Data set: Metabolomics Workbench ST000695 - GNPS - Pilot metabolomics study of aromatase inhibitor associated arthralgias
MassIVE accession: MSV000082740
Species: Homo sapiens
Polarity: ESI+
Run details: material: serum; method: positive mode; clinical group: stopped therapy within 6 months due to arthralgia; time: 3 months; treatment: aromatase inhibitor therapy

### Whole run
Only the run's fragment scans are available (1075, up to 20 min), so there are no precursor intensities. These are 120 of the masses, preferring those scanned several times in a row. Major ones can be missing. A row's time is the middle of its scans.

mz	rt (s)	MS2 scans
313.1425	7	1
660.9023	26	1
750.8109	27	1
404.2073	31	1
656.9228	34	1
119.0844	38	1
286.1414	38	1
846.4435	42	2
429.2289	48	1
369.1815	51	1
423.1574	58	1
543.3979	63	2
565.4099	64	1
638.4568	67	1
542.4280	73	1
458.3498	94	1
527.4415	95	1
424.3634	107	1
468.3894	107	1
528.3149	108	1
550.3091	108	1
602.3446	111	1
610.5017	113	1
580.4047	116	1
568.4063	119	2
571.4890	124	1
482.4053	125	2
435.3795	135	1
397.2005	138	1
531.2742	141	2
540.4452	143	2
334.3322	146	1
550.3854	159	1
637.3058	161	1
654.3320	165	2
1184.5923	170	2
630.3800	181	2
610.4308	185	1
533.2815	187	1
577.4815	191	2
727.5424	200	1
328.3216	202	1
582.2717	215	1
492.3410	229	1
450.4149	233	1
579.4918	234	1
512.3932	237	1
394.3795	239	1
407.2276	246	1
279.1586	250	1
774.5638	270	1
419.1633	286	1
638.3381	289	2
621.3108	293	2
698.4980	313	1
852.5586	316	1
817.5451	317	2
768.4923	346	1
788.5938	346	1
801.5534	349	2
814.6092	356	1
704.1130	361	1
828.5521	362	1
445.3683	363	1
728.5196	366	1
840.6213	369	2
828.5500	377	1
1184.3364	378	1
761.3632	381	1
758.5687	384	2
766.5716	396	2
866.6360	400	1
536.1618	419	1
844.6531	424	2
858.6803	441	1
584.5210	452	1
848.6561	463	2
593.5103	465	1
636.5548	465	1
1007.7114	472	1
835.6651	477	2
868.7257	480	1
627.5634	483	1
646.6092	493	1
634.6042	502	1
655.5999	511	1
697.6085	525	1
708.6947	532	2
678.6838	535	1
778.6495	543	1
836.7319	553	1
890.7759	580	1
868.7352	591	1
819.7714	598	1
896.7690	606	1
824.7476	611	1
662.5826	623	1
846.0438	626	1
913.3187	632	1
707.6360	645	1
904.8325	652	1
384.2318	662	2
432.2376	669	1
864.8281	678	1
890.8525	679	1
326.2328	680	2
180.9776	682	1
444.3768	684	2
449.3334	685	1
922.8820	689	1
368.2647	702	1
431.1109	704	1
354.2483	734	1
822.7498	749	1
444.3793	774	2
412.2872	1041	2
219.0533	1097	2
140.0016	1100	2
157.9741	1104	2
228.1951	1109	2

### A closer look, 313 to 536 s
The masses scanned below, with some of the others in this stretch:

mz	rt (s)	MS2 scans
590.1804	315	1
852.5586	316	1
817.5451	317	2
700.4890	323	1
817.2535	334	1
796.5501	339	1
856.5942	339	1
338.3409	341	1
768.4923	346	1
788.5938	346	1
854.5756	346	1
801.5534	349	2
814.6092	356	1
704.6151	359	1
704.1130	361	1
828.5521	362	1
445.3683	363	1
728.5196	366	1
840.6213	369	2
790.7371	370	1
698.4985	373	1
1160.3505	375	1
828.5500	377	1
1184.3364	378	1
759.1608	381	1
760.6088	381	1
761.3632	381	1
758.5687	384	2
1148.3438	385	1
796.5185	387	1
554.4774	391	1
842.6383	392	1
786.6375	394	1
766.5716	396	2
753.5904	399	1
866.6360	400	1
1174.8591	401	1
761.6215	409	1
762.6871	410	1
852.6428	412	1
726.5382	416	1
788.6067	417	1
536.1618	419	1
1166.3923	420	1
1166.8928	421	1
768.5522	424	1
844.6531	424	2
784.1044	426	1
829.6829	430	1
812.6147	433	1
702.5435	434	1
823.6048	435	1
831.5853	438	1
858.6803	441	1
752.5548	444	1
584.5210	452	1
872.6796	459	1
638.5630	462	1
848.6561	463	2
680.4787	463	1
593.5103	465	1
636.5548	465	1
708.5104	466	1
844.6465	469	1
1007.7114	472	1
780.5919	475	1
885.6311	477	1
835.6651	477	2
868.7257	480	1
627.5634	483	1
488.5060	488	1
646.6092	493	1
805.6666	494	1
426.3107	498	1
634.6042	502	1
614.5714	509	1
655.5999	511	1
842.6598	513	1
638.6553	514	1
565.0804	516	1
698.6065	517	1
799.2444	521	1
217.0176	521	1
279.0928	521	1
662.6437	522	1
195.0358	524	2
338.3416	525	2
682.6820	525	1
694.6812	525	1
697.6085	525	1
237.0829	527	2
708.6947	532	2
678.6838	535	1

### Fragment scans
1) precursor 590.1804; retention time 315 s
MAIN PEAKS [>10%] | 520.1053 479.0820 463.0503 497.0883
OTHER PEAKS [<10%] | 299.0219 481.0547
Formula candidates: C26H33NNaO13+ 0.12.

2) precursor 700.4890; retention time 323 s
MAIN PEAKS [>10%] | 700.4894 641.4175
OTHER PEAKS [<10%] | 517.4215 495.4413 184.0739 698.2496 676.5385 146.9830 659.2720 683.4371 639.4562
A weak lead: PC 28:0, C36H72NO8P, [M+Na]+. Estimated probability 0.63.
Assigned peaks:
- m/z 146.9830 C2H5NaO4P+
- m/z 517.4215 C31H58NaO4+
- m/z 641.4175 C33H63NaO8P+ loss of C3H9N
- m/z 700.4894 precursor

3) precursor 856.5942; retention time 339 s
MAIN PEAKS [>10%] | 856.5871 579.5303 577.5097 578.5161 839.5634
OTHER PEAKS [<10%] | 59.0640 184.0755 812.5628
The ion is best explained as C43H87NO13P+.
Assigned peaks:
- m/z 184.0755 C12H10NO+
- m/z 577.5097 C36H67NO4+•
- m/z 578.5161 C36H68NO4+
- m/z 812.5628 C41H83NO12P+ loss of C2H4O
- m/z 839.5634 C43H84O13P+ loss of NH3
- m/z 856.5871 precursor

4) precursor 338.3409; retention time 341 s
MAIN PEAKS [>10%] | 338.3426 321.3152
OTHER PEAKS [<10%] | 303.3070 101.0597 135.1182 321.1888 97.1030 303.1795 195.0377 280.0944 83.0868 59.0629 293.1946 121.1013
C22H44NO+; most likely C22H43NO as [M+H]+. No structure assigned.

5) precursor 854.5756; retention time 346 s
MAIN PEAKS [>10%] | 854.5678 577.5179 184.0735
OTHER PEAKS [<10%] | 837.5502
The ion is best explained as C43H85NO13P+.
Assigned peaks:
- m/z 184.0735 C5H15NO4P+
- m/z 577.5179 C37H69O4+
- m/z 837.5502 C43H82O13P+ loss of NH3
- m/z 854.5678 precursor

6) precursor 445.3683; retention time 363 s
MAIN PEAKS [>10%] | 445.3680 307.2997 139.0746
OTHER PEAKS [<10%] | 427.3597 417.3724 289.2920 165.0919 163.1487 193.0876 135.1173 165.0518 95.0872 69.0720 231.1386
Ion formula C29H49O3+; adduct and structure open. Estimated probability 0.98.
Assigned peaks:
- m/z 135.1173 C10H15+
- m/z 139.0746 C8H11O2+
- m/z 163.1487 C12H19+
- m/z 165.0919 C10H13O2+
- m/z 193.0876 C11H13O3+
- m/z 231.1386 C15H19O2+
- m/z 307.2997 C21H39O+
- m/z 417.3724 C28H49O2+ loss of CO
- m/z 427.3597 C29H47O2+ loss of H2O
- m/z 445.3680 precursor

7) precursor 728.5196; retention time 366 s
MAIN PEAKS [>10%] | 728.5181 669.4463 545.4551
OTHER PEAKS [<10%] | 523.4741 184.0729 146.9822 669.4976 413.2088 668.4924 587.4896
C38H76NNaO8P+; most likely C38H76NO8P as [M+Na]+. No structure assigned. Estimated probability 0.74.
Assigned peaks:
- m/z 146.9822 C2H5NaO4P+
- m/z 413.2088 C19H35NaO6P+
- m/z 669.4463 C35H67NaO8P+ loss of C3H9N
- m/z 728.5181 precursor

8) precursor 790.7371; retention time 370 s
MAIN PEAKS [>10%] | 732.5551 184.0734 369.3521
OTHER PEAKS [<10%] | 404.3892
Ion formula probably C54H96NO2+. Some main peaks are unassigned, so the spectrum may be mixed.

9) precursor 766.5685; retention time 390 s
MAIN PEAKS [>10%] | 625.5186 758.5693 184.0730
Ion formula probably C44H81NO7P+. A better scan would help confirm this. Estimated probability 0.73.
Assigned peaks:
- m/z 184.0730 C5H15NO4P+

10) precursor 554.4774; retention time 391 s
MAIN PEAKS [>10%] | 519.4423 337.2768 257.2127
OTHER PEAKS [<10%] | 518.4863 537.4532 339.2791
Level 3: DG 12:0_18:2 | C33H60O5 | [M+NH4]+.
Assigned peaks:
- m/z 257.2127 C15H29O3+
- m/z 519.4423 C33H59O4+ loss of H2O + NH3
- m/z 537.4532 C33H61O5+ loss of NH3

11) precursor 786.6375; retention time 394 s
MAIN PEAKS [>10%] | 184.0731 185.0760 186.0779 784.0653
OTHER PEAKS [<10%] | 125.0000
Formula only (level 4): ion C45H89NO7P+; adduct uncertain.
Assigned peaks:
- m/z 125.0000 C2H6O4P+
- m/z 184.0731 C5H15NO4P+

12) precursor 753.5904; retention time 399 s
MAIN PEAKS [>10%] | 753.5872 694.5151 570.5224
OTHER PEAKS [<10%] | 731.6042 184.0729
Likely the lipid SM 36:1;O2 (C41H83N2O6P, [M+Na]+). Estimated probability 0.90.
Assigned peaks:
- m/z 694.5151 C38H74NNaO6P+ loss of C3H9N
- m/z 753.5872 precursor

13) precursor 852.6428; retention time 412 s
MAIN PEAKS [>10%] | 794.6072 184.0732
Ion formula probably C49H91NO8P+. Estimated probability 0.64.
Assigned peaks:
- m/z 184.0732 C5H15NO4P+
- m/z 794.6072 C46H85NO7P+ loss of C3H6O

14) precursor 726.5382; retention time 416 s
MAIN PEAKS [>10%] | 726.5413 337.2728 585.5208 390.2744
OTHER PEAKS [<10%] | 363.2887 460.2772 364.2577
Ion formula C41H77NO7P+; adduct and structure open. Estimated probability 0.99. Class: Glycerophospholipids.
Assigned peaks:
- m/z 337.2728 C21H37O3+
- m/z 363.2887 C23H39O3+
- m/z 390.2744 C24H38O4+•
- m/z 726.5413 precursor

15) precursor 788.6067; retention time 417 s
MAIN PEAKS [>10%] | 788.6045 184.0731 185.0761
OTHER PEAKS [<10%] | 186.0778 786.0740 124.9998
Ion formula probably C44H85NO8P+. The selected precursor is its M+2 isotope peak. Estimated probability 0.85.

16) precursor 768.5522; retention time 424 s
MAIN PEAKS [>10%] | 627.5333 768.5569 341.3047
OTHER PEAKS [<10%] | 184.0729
Ion formula C43H79NO8P+; adduct and structure open. Estimated probability 0.99. Class: Glycerophospholipids.
Assigned peaks:
- m/z 184.0729 C5H15NO4P+
- m/z 341.3047 C21H41O3+
- m/z 627.5333 C41H71O4+
- m/z 768.5569 precursor

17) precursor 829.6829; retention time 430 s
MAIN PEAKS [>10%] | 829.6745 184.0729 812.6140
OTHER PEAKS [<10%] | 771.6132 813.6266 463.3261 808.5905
Ion formula probably C47H94N2O7P+. Estimated probability 0.65.
Assigned peaks:
- m/z 184.0729 C5H15NO4P+
- m/z 829.6745 precursor

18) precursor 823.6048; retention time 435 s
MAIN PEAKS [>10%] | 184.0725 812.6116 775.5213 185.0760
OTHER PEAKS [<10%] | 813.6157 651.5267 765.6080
Ion formula probably C45H89KN2O6P+. Another ion of the same compound would help confirm this.

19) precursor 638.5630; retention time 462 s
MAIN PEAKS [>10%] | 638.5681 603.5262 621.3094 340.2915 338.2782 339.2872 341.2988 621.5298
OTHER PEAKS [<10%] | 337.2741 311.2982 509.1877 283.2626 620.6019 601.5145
Ion formula probably C39H74NO5+. The selected precursor is its M+2 isotope peak.

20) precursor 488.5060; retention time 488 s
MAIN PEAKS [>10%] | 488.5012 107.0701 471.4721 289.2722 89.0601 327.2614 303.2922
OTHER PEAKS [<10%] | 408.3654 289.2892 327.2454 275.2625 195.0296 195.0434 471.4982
Ion formula probably C30H66NO3+. A better scan would help confirm this. Estimated probability 0.68.
Ranked candidates for C30H62O3 [M+NH4]+:
- 1-[2-(2-tridecoxyethoxy)ethoxy]tridecane, CCCCCCCCCCCCCOCCOCCOCCCCCCCCCCCCC, p=13%
- CCCCCCCCCCCCCCCCCCCCCCCCCCOCCOCCO (in silico), p=7%
- something else, p=80%
Assigned peaks:
- m/z 107.0701 C4H11O3+
- m/z 289.2722 C17H37O3+
- m/z 488.5012 precursor

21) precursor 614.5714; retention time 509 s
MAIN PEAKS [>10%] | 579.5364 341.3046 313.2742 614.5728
C37H76NO5+; most likely C37H72O5 as [M+NH4]+. No structure assigned. Estimated probability 0.89. Class: Glycerolipids.
Assigned peaks:
- m/z 313.2742 C19H37O3+
- m/z 341.3046 C21H41O3+
- m/z 579.5364 C37H71O4+ loss of H2O + NH3
- m/z 614.5728 precursor

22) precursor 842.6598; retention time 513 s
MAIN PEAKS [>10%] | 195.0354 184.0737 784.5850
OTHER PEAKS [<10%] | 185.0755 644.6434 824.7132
Likely the lipid PC 40:2 (C48H92NO8P, [M+H]+). A better scan would help confirm this. Estimated probability 0.85.
Assigned peaks:
- m/z 184.0737 C5H15NO4P+
- m/z 784.5850 C44H83NO8P+ loss of C4H10

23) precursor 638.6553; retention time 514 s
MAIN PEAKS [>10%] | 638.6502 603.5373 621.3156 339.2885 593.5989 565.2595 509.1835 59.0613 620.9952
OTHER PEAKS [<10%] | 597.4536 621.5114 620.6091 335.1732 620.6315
Precursor loses C2H7N to 593.5989. Small ions: 59.0613 C2H7N2+.

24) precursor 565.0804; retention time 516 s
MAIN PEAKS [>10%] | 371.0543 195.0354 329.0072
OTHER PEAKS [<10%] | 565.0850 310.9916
Formula candidates: C27H22N2O8PS+ 0.10.

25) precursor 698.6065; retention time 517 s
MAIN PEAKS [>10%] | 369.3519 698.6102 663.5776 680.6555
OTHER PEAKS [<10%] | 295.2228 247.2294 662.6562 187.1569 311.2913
C45H80NO4+; most likely C45H76O4 as [M+NH4]+. No structure assigned. A better scan would help confirm this. Estimated probability 0.82.
Assigned peaks:
- m/z 369.3519 C27H45+
- m/z 698.6102 precursor

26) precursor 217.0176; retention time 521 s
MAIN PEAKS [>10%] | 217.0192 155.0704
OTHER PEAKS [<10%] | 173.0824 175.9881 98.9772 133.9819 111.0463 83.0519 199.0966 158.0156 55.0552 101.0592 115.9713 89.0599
Small ions: 55.0552 C4H7+.

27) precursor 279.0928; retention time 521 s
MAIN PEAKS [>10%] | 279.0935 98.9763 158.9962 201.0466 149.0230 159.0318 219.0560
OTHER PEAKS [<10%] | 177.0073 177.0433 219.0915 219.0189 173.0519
Ion formula C18H16OP+; adduct and structure open. Some main peaks are unassigned, so the spectrum may be mixed.

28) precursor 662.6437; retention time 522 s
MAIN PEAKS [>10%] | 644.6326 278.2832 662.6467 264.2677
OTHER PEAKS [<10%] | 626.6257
A weak lead: Cer 43:2;O2, C43H83NO3, [M+H]+. Estimated probability 0.59.
Assigned peaks:
- m/z 264.2677 C18H34N+
- m/z 278.2832 C19H36N+
- m/z 626.6257 C43H80NO+ loss of 2 H2O
- m/z 644.6326 C43H82NO2+ loss of H2O
- m/z 662.6467 precursor

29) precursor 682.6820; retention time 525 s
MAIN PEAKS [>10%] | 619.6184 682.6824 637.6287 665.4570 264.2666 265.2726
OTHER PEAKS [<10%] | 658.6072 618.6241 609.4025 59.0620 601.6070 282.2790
Formula candidates: C47H88NO+ 0.14. Precursor loses C2H7N to 637.6287.

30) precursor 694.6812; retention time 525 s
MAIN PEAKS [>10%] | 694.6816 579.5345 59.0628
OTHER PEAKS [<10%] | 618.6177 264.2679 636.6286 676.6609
Likely inorganic or metal-containing ion. Estimated probability 0.80.

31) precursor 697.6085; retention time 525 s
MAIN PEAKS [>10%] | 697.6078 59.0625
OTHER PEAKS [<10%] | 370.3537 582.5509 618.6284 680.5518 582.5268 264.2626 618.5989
Ion formula C41H81N2O6+; adduct and structure open. Another ion of the same compound would help confirm this.

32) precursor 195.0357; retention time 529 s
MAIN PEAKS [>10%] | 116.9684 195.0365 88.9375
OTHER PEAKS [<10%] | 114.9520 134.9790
Likely inorganic or metal-containing ion. Estimated probability 0.80.

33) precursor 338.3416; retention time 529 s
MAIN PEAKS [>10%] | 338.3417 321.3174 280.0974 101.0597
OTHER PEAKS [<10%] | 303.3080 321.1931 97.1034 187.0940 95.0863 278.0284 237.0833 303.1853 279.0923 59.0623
Ion formula C22H44NO+; adduct and structure open.

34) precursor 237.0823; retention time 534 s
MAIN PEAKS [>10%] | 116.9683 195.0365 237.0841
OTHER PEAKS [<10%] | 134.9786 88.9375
Likely inorganic or metal-containing ion. Estimated probability 0.93.

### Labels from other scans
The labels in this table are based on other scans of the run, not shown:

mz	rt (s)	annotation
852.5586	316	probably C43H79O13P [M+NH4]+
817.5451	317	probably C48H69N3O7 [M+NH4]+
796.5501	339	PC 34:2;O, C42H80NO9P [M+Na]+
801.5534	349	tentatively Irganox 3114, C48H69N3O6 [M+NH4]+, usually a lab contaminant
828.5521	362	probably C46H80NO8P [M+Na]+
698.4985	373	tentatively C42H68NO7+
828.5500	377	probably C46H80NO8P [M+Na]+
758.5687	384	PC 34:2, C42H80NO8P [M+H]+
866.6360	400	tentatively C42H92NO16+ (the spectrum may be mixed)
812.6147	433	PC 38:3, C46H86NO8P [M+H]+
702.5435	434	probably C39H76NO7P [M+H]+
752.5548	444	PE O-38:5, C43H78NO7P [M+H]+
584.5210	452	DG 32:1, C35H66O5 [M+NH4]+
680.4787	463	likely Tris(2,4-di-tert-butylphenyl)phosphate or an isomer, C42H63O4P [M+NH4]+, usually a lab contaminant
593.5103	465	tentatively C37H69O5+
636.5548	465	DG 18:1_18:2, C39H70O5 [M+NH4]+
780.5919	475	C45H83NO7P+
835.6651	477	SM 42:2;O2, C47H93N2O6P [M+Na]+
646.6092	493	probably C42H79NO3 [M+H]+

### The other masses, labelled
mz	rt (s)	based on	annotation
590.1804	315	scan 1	unknown
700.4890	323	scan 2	tentatively PC 28:0, C36H72NO8P [M+Na]+
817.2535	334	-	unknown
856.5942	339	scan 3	C43H87NO13P+
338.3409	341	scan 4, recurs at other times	probably C22H43NO [M+H]+ (perhaps background, or a peak's tail)
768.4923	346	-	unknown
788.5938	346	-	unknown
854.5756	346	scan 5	C43H85NO13P+
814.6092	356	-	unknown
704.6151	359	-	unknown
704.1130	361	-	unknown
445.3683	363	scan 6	C29H49O3+
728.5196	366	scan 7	probably C38H76NO8P [M+Na]+
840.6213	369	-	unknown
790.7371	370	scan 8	tentatively C54H96NO2+ (the spectrum may be mixed)
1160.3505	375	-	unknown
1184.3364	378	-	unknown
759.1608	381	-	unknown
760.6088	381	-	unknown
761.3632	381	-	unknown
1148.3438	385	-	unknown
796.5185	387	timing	probably [M+K]+ of the molecule that gives 758.5687 (PC 34:2)
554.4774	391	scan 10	DG 12:0_18:2, C33H60O5 [M+NH4]+
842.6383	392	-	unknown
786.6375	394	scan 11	C45H89NO7P+
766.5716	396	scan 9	tentatively C44H81NO7P+
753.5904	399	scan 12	likely SM 36:1;O2, C41H83N2O6P [M+Na]+
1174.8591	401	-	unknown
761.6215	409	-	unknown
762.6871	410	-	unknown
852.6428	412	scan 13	tentatively C49H91NO8P+
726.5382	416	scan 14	C41H77NO7P+
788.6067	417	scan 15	perhaps an isotope peak of C44H85NO8P+
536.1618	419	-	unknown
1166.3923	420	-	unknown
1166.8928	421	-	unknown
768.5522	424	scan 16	C43H79NO8P+
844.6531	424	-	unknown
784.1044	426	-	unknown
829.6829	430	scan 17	tentatively C47H94N2O7P+
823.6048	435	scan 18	tentatively C45H89KN2O6P+
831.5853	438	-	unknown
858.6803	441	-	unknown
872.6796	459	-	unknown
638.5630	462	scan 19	perhaps an isotope peak of C39H74NO5+
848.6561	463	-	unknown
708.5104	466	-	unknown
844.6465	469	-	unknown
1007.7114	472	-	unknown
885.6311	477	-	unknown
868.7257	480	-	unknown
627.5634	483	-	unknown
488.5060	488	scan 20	tentatively C30H66NO3+
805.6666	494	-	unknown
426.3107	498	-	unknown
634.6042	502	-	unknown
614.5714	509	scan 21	probably C37H72O5 [M+NH4]+
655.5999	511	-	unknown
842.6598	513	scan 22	likely PC 40:2, C48H92NO8P [M+H]+
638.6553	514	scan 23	unknown
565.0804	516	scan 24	unknown
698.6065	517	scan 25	probably C45H76O4 [M+NH4]+
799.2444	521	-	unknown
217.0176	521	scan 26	unknown
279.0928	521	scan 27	probably C18H16OP+ (the spectrum may be mixed)
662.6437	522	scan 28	tentatively Cer 43:2;O2, C43H83NO3 [M+H]+
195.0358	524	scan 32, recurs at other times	probably an inorganic or metal-containing ion (perhaps background, or a peak's tail)
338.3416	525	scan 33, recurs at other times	probably C22H44NO+ (perhaps background, or a peak's tail)
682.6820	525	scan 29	unknown
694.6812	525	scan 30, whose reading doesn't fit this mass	unknown
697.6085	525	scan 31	probably C41H81N2O6+
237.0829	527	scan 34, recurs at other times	probably an inorganic or metal-containing ion (perhaps background, or a peak's tail)
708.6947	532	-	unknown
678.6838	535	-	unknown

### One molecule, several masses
- At 384 s, 2 masses probably come from one molecule, PC 34:2 (C42H80NO8P): 758.5687 [M+H]+ and 796.5185 [M+K]+.